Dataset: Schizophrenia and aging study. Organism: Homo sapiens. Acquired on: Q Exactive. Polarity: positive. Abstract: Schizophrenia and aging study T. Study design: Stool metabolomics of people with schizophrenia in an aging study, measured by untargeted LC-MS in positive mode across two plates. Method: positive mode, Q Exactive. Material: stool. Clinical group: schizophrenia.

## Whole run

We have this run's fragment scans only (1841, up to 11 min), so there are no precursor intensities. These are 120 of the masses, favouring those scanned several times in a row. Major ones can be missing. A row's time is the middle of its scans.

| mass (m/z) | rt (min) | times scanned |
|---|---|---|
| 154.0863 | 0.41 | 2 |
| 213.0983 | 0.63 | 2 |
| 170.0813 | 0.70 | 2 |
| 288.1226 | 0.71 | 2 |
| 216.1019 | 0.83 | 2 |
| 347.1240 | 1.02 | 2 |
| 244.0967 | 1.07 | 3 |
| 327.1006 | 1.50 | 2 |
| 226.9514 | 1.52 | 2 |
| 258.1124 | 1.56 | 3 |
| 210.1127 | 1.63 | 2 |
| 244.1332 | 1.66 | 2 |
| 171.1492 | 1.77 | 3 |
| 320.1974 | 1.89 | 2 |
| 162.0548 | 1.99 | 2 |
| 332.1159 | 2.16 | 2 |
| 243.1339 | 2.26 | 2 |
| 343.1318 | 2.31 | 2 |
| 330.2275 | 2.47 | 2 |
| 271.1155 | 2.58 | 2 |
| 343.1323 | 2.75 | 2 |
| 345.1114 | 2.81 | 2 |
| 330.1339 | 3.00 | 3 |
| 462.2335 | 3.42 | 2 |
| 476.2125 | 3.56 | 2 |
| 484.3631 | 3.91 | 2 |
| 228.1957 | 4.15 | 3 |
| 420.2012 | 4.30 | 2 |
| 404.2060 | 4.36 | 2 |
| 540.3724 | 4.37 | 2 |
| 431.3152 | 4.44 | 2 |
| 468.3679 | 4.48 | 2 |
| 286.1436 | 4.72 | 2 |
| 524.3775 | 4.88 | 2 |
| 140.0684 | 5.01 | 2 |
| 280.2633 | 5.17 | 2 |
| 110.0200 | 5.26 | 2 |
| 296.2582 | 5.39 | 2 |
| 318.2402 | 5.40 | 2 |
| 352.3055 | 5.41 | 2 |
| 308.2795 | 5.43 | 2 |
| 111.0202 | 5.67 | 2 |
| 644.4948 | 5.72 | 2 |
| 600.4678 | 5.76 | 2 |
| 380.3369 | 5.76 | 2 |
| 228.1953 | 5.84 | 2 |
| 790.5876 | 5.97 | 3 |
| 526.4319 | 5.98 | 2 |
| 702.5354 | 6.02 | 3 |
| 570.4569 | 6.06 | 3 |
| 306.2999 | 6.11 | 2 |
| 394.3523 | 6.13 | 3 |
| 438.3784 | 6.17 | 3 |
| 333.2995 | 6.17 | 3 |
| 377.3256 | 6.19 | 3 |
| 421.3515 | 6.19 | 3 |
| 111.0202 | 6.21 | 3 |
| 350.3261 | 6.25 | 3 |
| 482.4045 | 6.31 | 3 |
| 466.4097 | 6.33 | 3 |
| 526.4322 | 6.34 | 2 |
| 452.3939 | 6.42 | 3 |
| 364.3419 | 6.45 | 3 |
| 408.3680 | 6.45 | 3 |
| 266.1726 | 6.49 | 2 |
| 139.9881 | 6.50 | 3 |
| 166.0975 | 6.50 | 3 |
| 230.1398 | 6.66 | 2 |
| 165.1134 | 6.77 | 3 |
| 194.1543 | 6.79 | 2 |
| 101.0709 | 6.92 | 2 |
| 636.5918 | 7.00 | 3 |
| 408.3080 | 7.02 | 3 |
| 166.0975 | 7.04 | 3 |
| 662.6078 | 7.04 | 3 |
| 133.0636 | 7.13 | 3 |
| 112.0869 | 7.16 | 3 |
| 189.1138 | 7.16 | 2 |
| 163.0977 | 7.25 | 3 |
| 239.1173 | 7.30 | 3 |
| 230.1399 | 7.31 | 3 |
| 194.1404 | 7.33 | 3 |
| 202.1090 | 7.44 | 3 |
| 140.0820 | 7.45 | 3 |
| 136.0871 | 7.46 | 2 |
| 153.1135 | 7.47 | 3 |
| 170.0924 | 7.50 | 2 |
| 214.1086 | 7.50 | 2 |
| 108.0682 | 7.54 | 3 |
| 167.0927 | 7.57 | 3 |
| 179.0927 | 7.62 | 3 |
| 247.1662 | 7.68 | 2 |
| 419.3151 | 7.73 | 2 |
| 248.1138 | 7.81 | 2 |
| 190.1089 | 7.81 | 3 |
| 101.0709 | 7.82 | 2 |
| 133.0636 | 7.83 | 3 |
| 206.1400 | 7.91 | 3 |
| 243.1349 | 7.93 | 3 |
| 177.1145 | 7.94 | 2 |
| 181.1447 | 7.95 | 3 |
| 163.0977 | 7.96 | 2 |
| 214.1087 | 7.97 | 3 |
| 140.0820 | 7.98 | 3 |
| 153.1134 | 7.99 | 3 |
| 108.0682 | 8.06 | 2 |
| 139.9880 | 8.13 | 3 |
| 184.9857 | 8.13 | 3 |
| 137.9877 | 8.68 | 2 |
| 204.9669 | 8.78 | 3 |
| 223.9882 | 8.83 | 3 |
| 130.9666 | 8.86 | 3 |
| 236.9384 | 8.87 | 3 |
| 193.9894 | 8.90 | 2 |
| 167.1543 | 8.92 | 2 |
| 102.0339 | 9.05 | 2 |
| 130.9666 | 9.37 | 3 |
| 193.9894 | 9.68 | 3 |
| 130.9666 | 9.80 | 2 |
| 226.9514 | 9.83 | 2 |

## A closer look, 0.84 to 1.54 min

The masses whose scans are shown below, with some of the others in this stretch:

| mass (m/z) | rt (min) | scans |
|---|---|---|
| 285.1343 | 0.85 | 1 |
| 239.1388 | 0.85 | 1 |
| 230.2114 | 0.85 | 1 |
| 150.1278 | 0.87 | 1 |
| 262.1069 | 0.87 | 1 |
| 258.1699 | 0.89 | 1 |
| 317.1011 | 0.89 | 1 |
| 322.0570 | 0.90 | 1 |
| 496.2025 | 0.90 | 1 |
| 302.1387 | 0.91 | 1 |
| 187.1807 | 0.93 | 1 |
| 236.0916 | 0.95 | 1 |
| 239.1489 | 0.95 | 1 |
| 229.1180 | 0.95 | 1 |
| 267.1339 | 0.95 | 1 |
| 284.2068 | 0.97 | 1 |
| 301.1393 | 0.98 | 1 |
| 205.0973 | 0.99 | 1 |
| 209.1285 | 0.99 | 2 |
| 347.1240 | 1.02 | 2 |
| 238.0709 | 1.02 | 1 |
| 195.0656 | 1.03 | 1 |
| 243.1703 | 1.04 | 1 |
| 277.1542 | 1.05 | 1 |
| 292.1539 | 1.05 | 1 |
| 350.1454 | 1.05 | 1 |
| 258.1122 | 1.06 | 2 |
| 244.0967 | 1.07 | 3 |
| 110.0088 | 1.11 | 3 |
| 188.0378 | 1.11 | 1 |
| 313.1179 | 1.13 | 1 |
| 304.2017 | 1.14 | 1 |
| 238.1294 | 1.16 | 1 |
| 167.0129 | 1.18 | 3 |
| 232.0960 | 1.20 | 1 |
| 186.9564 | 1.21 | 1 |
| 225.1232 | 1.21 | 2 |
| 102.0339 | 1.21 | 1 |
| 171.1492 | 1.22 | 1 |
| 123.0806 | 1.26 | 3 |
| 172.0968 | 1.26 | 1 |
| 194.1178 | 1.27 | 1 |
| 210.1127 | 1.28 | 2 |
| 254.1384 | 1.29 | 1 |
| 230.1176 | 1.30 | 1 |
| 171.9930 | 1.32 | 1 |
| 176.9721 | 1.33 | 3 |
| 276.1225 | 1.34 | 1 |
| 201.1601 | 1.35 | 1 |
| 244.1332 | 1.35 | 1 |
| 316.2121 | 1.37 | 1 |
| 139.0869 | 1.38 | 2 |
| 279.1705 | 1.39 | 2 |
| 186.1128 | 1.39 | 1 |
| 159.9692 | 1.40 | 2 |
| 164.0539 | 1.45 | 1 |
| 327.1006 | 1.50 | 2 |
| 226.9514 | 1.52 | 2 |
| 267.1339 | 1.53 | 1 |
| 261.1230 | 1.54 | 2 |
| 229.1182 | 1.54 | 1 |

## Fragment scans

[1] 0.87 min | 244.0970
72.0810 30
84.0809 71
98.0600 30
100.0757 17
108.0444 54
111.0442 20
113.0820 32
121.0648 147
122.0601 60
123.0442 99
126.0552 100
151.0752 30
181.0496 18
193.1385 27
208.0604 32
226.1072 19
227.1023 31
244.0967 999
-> Ion formula probably C14H14NO3+.
Peak assignments: 98.0600 C5H8NO+; 108.0444 C6H6NO+; 111.0442 C6H7O2+; 121.0648 C8H9O+; 122.0601 C7H8NO+; 123.0442 C7H7O2+; 126.0552 C6H8NO2+; 151.0752 C9H11O2+; 244.0967 C14H14NO3+ (precursor)

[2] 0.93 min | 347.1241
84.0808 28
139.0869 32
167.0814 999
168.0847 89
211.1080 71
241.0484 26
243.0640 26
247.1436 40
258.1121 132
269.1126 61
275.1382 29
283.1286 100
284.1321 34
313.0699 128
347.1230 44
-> Likely formula C17H18N2O6 ([M+H]+, ion C17H19N2O6+).
Peak assignments: 167.0814 C8H11N2O2+; 211.1080 C10H15N2O3+; 247.1436 C14H19N2O2+; 258.1121 C15H16NO3+; 347.1230 C17H19N2O6+ (precursor)

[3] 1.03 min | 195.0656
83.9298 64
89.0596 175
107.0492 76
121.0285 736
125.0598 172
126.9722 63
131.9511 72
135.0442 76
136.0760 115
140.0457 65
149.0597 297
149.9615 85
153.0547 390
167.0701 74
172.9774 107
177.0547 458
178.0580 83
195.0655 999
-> Likely formula C10H10O4 ([M+H]+, ion C10H11O4+).
Peak assignments: 107.0492 C7H7O+; 121.0285 C7H5O2+; 125.0598 C7H9O2+; 135.0442 C8H7O2+; 149.0597 C9H9O2+; 153.0547 C8H9O3+; 167.0701 C9H11O3+; 177.0547 C10H9O3+; 195.0655 C10H11O4+ (precursor)

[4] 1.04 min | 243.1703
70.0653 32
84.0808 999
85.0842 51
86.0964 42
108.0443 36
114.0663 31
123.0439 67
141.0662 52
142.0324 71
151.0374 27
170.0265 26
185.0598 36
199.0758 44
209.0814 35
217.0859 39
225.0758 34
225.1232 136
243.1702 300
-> Likely formula C12H22N2O3 ([M+H]+, ion C12H23N2O3+).
Peak assignments: 84.0808 C5H10N+; 86.0964 C5H12N+; 123.0439 C7H7O2+; 141.0662 C6H9N2O2+; 243.1702 C12H23N2O3+ (precursor)

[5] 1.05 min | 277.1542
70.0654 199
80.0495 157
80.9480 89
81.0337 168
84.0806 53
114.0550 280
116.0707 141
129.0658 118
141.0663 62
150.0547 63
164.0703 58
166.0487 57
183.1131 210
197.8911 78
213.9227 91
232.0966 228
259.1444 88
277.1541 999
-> Ion formula probably C15H21N2O3+.
Peak assignments: 70.0654 C4H8N+; 80.0495 C5H6N+; 81.0337 C5H5O+; 84.0806 C5H10N+; 114.0550 C5H8NO2+; 116.0707 C5H10NO2+; 129.0658 C5H9N2O2+; 141.0663 C6H9N2O2+; 150.0547 C8H8NO2+; 164.0703 C9H10NO2+; 183.1131 C9H15N2O2+; 232.0966 C13H14NO3+; 259.1444 C15H19N2O2+; 277.1541 C15H21N2O3+ (precursor)

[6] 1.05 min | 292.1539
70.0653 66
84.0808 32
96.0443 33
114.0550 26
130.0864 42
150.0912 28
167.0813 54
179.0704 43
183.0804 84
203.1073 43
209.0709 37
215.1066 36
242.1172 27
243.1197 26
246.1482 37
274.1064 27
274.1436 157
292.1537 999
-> Likely formula C16H21NO4 ([M+H]+, ion C16H22NO4+).
Peak assignments: 70.0653 C4H8N+; 84.0808 C5H10N+; 96.0443 C5H6NO+; 114.0550 C5H8NO2+; 130.0864 C6H12NO2+; 150.0912 C9H12NO+; 179.0704 C10H11O3+; 183.0804 C13H11O+; 203.1073 C13H15O2+; 215.1066 C14H15O2+; 242.1172 C15H16NO2+; 246.1482 C15H20NO2+; 274.1436 C16H20NO3+; 292.1537 C16H22NO4+ (precursor)

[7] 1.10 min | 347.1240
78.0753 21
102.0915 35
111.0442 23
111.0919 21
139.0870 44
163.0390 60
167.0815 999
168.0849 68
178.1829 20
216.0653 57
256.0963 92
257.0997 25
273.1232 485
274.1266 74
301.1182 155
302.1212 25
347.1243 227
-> Likely formula C17H18N2O6 ([M+H]+, ion C17H19N2O6+).
Peak assignments: 139.0870 C7H11N2O+; 163.0390 C9H7O3+; 167.0815 C8H11N2O2+; 216.0653 C12H10NO3+; 256.0963 C15H14NO3+; 273.1232 C15H17N2O3+; 301.1182 C16H17N2O4+; 347.1243 C17H19N2O6+ (precursor)

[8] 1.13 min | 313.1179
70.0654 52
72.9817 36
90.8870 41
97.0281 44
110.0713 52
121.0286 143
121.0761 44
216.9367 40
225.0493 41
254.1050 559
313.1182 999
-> Ion formula probably C17H17N2O4+.
Peak assignments: 70.0654 C4H8N+; 97.0281 C5H5O2+; 121.0286 C7H5O2+; 121.0761 C7H9N2+; 254.1050 C15H14N2O2+•; 313.1182 C17H17N2O4+ (precursor)

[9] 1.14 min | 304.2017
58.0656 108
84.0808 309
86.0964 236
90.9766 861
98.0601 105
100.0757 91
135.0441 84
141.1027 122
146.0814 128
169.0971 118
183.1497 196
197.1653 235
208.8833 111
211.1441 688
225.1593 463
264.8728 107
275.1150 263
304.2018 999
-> By mass alone: 169.0971 C8H13N2O2+, 141.1027 C7H13N2O+, 100.0757 C5H10NO+, 98.0601 C5H8NO+, 86.0964 C5H12N+, 84.0808 C5H10N+, 58.0656 C3H8N+. Commonly read as 86.0964 (leucine or isoleucine immonium), 84.0808 (lysine or pipecolate immonium), though other structures fit.

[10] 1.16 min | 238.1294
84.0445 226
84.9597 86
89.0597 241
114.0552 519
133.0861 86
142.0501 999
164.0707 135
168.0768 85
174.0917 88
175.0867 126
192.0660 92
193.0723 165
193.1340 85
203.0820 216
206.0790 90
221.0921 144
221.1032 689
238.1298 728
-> Precursor loses NH3 to 221.1032, C2H7N to 193.0723. By mass alone: 168.0768 C7H10N3O2+, 133.0861 C6H13O3+, 89.0597 C4H9O2+. Commonly read as 89.0597 (polyethylene glycol unit), though other structures fit.

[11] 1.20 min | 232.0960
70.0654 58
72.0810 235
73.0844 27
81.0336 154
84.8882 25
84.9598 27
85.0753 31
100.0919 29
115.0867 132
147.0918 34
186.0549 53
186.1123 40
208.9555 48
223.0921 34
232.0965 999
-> Precursor loses C2H6O to 186.0549. By mass alone: 115.0867 C5H11N2O+, 81.0336 C5H5O+, 72.0810 C4H10N+, 70.0654 C4H8N+. Commonly read as 70.0654 (proline immonium), though other structures fit.

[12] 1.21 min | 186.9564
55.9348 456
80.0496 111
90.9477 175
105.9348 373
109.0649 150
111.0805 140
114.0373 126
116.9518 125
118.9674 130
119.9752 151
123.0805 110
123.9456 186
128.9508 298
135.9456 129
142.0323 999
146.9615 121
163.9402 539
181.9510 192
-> Likely inorganic or metal-containing ion.

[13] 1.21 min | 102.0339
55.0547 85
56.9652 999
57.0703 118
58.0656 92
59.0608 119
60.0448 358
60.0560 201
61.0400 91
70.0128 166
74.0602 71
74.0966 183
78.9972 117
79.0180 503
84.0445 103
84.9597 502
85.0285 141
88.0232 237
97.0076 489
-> Unknown.

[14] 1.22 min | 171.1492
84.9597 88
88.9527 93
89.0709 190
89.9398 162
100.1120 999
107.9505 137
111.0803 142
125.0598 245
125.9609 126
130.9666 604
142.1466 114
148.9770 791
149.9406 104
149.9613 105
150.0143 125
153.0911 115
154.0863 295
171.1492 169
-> Ion formula probably C9H19N2O+. Much of the strong signal is not assigned to this ion.

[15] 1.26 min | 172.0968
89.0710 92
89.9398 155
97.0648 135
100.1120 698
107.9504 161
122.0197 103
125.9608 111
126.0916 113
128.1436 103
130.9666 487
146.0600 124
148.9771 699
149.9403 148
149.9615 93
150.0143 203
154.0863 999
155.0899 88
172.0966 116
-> Likely formula C8H13NO3 ([M+H]+, ion C8H14NO3+). Much of the strong signal is not assigned to this ion.

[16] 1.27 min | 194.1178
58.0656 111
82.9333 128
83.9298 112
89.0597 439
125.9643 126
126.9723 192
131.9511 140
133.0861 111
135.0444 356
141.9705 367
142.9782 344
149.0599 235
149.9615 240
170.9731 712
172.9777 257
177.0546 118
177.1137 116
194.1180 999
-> Ion formula probably C11H16NO2+. A better scan would help confirm this. Much of the strong signal is not assigned to this ion.

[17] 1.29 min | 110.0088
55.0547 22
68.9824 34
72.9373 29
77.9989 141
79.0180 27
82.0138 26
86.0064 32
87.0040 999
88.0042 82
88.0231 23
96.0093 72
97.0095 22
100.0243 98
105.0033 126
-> Reads as magnesium adduct ion (MgC3H4NO2+).

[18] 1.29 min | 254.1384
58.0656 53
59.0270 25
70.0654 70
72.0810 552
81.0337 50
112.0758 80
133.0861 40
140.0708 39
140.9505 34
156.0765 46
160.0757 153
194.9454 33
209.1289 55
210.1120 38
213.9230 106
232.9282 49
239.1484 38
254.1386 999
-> Ion formula probably C13H20NO4+.
Peak assignments: 58.0656 C3H8N+; 70.0654 C4H8N+; 72.0810 C4H10N+; 81.0337 C5H5O+; 112.0758 C6H10NO+; 133.0861 C6H13O3+; 140.0708 C7H10NO2+; 160.0757 C10H10NO+; 210.1120 C11H16NO3+; 254.1386 C13H20NO4+ (precursor)

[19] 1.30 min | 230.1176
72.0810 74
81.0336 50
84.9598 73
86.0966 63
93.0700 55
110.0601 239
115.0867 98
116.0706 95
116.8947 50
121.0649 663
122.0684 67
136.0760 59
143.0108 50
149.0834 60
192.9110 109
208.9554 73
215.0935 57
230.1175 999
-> Likely formula C14H15NO2 ([M+H]+, ion C14H16NO2+).
Candidates for C14H15NO2 [M+H]+, with the chance of each: Oc1ccc(CCNc2ccc(O)cc2)cc1 (in silico): 9%; 4-[1-(4-hydroxyanilino)ethyl]phenol, CC(Nc1ccc(O)cc1)c1ccc(O)cc1: 8%; none of these: 83%
Peak assignments: 72.0810 C4H10N+; 81.0336 C5H5O+; 93.0700 C7H9+; 110.0601 C6H8NO+; 116.0706 C5H10NO2+; 121.0649 C8H9O+; 136.0760 C8H10NO+; 230.1175 C14H16NO2+ (precursor)

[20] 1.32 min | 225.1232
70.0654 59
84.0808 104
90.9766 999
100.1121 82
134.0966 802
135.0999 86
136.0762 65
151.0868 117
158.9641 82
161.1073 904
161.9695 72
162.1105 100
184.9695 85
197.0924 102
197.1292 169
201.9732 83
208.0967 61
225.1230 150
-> Likely formula C11H16N2O3 ([M+H]+, ion C11H17N2O3+).
Peak assignments: 70.0654 C4H8N+; 84.0808 C5H10N+; 100.1121 C6H14N+; 134.0966 C9H12N+; 136.0762 C8H10NO+; 151.0868 C8H11N2O+; 161.1073 C10H13N2+; 197.0924 C9H13N2O3+; 197.1292 C10H17N2O2+; 208.0967 C11H14NO3+; 225.1230 C11H17N2O3+ (precursor)

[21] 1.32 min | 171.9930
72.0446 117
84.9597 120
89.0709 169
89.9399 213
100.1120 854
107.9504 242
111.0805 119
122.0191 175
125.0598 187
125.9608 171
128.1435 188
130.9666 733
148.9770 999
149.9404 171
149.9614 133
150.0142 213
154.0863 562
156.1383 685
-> Likely inorganic or metal-containing ion.

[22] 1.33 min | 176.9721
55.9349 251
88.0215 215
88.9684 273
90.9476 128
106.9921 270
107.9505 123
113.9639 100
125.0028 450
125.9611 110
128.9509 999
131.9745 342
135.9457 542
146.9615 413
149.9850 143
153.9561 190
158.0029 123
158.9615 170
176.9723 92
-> Likely inorganic or metal-containing ion.

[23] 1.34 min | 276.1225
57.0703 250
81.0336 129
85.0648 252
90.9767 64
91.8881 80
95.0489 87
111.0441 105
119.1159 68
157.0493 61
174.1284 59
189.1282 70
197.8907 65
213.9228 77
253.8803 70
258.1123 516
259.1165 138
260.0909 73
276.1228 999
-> The ion is C15H18NO4+.
Peak assignments: 57.0703 C4H9+; 81.0336 C5H5O+; 85.0648 C5H9O+; 95.0489 C6H7O+; 111.0441 C6H7O2+; 157.0493 C7H9O4+; 174.1284 C12H16N+; 189.1282 C13H17O+; 258.1123 C15H16NO3+; 260.0909 C14H14NO4+; 276.1228 C15H18NO4+ (precursor)

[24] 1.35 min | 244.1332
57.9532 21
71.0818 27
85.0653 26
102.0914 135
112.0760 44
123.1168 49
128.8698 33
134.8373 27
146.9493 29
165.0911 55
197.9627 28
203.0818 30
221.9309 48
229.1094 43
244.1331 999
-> Ion formula probably C15H18NO2+.
Peak assignments: 85.0653 C5H9O+; 102.0914 C5H12NO+; 112.0760 C6H10NO+; 123.1168 C9H15+; 165.0911 C10H13O2+; 229.1094 C14H15NO2+•; 244.1331 C15H18NO2+ (precursor)

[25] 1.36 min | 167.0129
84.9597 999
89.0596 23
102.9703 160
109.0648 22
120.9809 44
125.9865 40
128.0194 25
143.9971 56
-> Likely inorganic or metal-containing ion.

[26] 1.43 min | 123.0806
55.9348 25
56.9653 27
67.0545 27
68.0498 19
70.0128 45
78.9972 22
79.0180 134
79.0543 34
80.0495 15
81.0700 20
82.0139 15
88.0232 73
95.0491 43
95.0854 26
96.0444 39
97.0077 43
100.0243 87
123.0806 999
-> The ion is C8H11O+. May be an in-source fragment.

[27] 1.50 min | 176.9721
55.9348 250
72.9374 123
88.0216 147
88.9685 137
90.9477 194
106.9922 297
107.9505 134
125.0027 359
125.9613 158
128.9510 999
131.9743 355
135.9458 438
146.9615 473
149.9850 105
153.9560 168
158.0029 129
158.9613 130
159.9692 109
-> Likely inorganic or metal-containing ion.

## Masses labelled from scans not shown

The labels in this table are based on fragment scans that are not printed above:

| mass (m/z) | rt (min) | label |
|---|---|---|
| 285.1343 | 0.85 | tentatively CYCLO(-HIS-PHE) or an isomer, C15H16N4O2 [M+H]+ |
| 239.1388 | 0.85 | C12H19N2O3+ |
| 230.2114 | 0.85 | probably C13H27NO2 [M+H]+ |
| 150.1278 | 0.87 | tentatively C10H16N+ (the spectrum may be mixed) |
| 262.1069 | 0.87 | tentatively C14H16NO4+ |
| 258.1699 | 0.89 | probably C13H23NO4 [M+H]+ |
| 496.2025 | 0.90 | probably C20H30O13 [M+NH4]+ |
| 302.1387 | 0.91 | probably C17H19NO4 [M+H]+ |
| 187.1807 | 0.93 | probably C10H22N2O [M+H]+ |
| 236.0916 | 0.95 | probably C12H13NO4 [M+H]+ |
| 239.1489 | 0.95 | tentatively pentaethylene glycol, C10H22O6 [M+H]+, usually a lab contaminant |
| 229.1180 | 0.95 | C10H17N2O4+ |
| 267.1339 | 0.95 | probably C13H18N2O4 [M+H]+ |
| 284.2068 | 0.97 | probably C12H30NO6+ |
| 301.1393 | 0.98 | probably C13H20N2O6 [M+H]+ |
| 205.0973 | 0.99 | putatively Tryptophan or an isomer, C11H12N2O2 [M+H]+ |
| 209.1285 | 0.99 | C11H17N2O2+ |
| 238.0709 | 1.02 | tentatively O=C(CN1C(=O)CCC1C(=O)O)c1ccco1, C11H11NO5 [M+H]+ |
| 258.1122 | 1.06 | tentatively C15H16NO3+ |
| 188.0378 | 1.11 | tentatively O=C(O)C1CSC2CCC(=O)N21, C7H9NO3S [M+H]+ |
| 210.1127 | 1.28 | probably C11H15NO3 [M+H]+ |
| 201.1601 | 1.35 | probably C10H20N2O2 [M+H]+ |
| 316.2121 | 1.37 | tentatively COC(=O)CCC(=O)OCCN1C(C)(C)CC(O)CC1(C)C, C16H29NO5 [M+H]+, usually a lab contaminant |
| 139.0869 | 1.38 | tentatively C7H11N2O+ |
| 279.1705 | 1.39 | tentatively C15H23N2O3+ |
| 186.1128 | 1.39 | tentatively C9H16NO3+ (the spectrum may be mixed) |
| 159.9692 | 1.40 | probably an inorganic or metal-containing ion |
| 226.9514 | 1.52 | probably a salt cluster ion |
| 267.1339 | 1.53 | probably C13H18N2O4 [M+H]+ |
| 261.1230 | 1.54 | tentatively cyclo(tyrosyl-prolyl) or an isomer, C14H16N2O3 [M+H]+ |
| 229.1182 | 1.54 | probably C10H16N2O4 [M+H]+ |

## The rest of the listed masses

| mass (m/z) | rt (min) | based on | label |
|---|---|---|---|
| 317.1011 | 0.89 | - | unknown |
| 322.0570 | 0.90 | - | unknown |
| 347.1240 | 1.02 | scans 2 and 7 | probably C17H18N2O6 [M+H]+ |
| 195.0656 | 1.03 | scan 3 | probably C10H10O4 [M+H]+ |
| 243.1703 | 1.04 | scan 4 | probably C12H22N2O3 [M+H]+ |
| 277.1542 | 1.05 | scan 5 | tentatively C15H21N2O3+ |
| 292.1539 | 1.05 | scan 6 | probably C16H21NO4 [M+H]+ |
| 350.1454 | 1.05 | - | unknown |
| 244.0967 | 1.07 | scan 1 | tentatively C14H14NO3+ |
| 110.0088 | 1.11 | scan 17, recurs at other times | probably a magnesium adduct ion (perhaps background, or a peak's tail) |
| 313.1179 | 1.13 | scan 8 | tentatively C17H17N2O4+ |
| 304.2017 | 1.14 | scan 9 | unknown |
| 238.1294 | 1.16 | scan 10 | unknown |
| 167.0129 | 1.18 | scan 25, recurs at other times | probably an inorganic or metal-containing ion (perhaps background, or a peak's tail) |
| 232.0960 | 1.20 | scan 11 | unknown |
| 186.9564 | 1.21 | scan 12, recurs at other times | probably an inorganic or metal-containing ion (perhaps background, or a peak's tail) |
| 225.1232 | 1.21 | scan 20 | probably C11H16N2O3 [M+H]+ |
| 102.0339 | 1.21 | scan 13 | unknown |
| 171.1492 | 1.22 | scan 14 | tentatively C9H19N2O+ (the spectrum may be mixed) |
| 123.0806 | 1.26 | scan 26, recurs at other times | probably C8H11O+ (perhaps background, or a peak's tail) |
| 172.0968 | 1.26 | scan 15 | probably C8H13NO3 [M+H]+ (the spectrum may be mixed) |
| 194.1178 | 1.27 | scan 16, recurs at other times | tentatively C11H16NO2+ (the spectrum may be mixed) (perhaps background, or a peak's tail) |
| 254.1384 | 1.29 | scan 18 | tentatively C13H20NO4+ |
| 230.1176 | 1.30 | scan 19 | probably C14H15NO2 [M+H]+ |
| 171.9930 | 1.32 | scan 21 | probably an inorganic or metal-containing ion |
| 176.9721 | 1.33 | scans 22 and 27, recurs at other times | probably an inorganic or metal-containing ion (perhaps background, or a peak's tail) |
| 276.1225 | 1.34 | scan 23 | C15H18NO4+ |
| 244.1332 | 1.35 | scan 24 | tentatively C15H18NO2+ |
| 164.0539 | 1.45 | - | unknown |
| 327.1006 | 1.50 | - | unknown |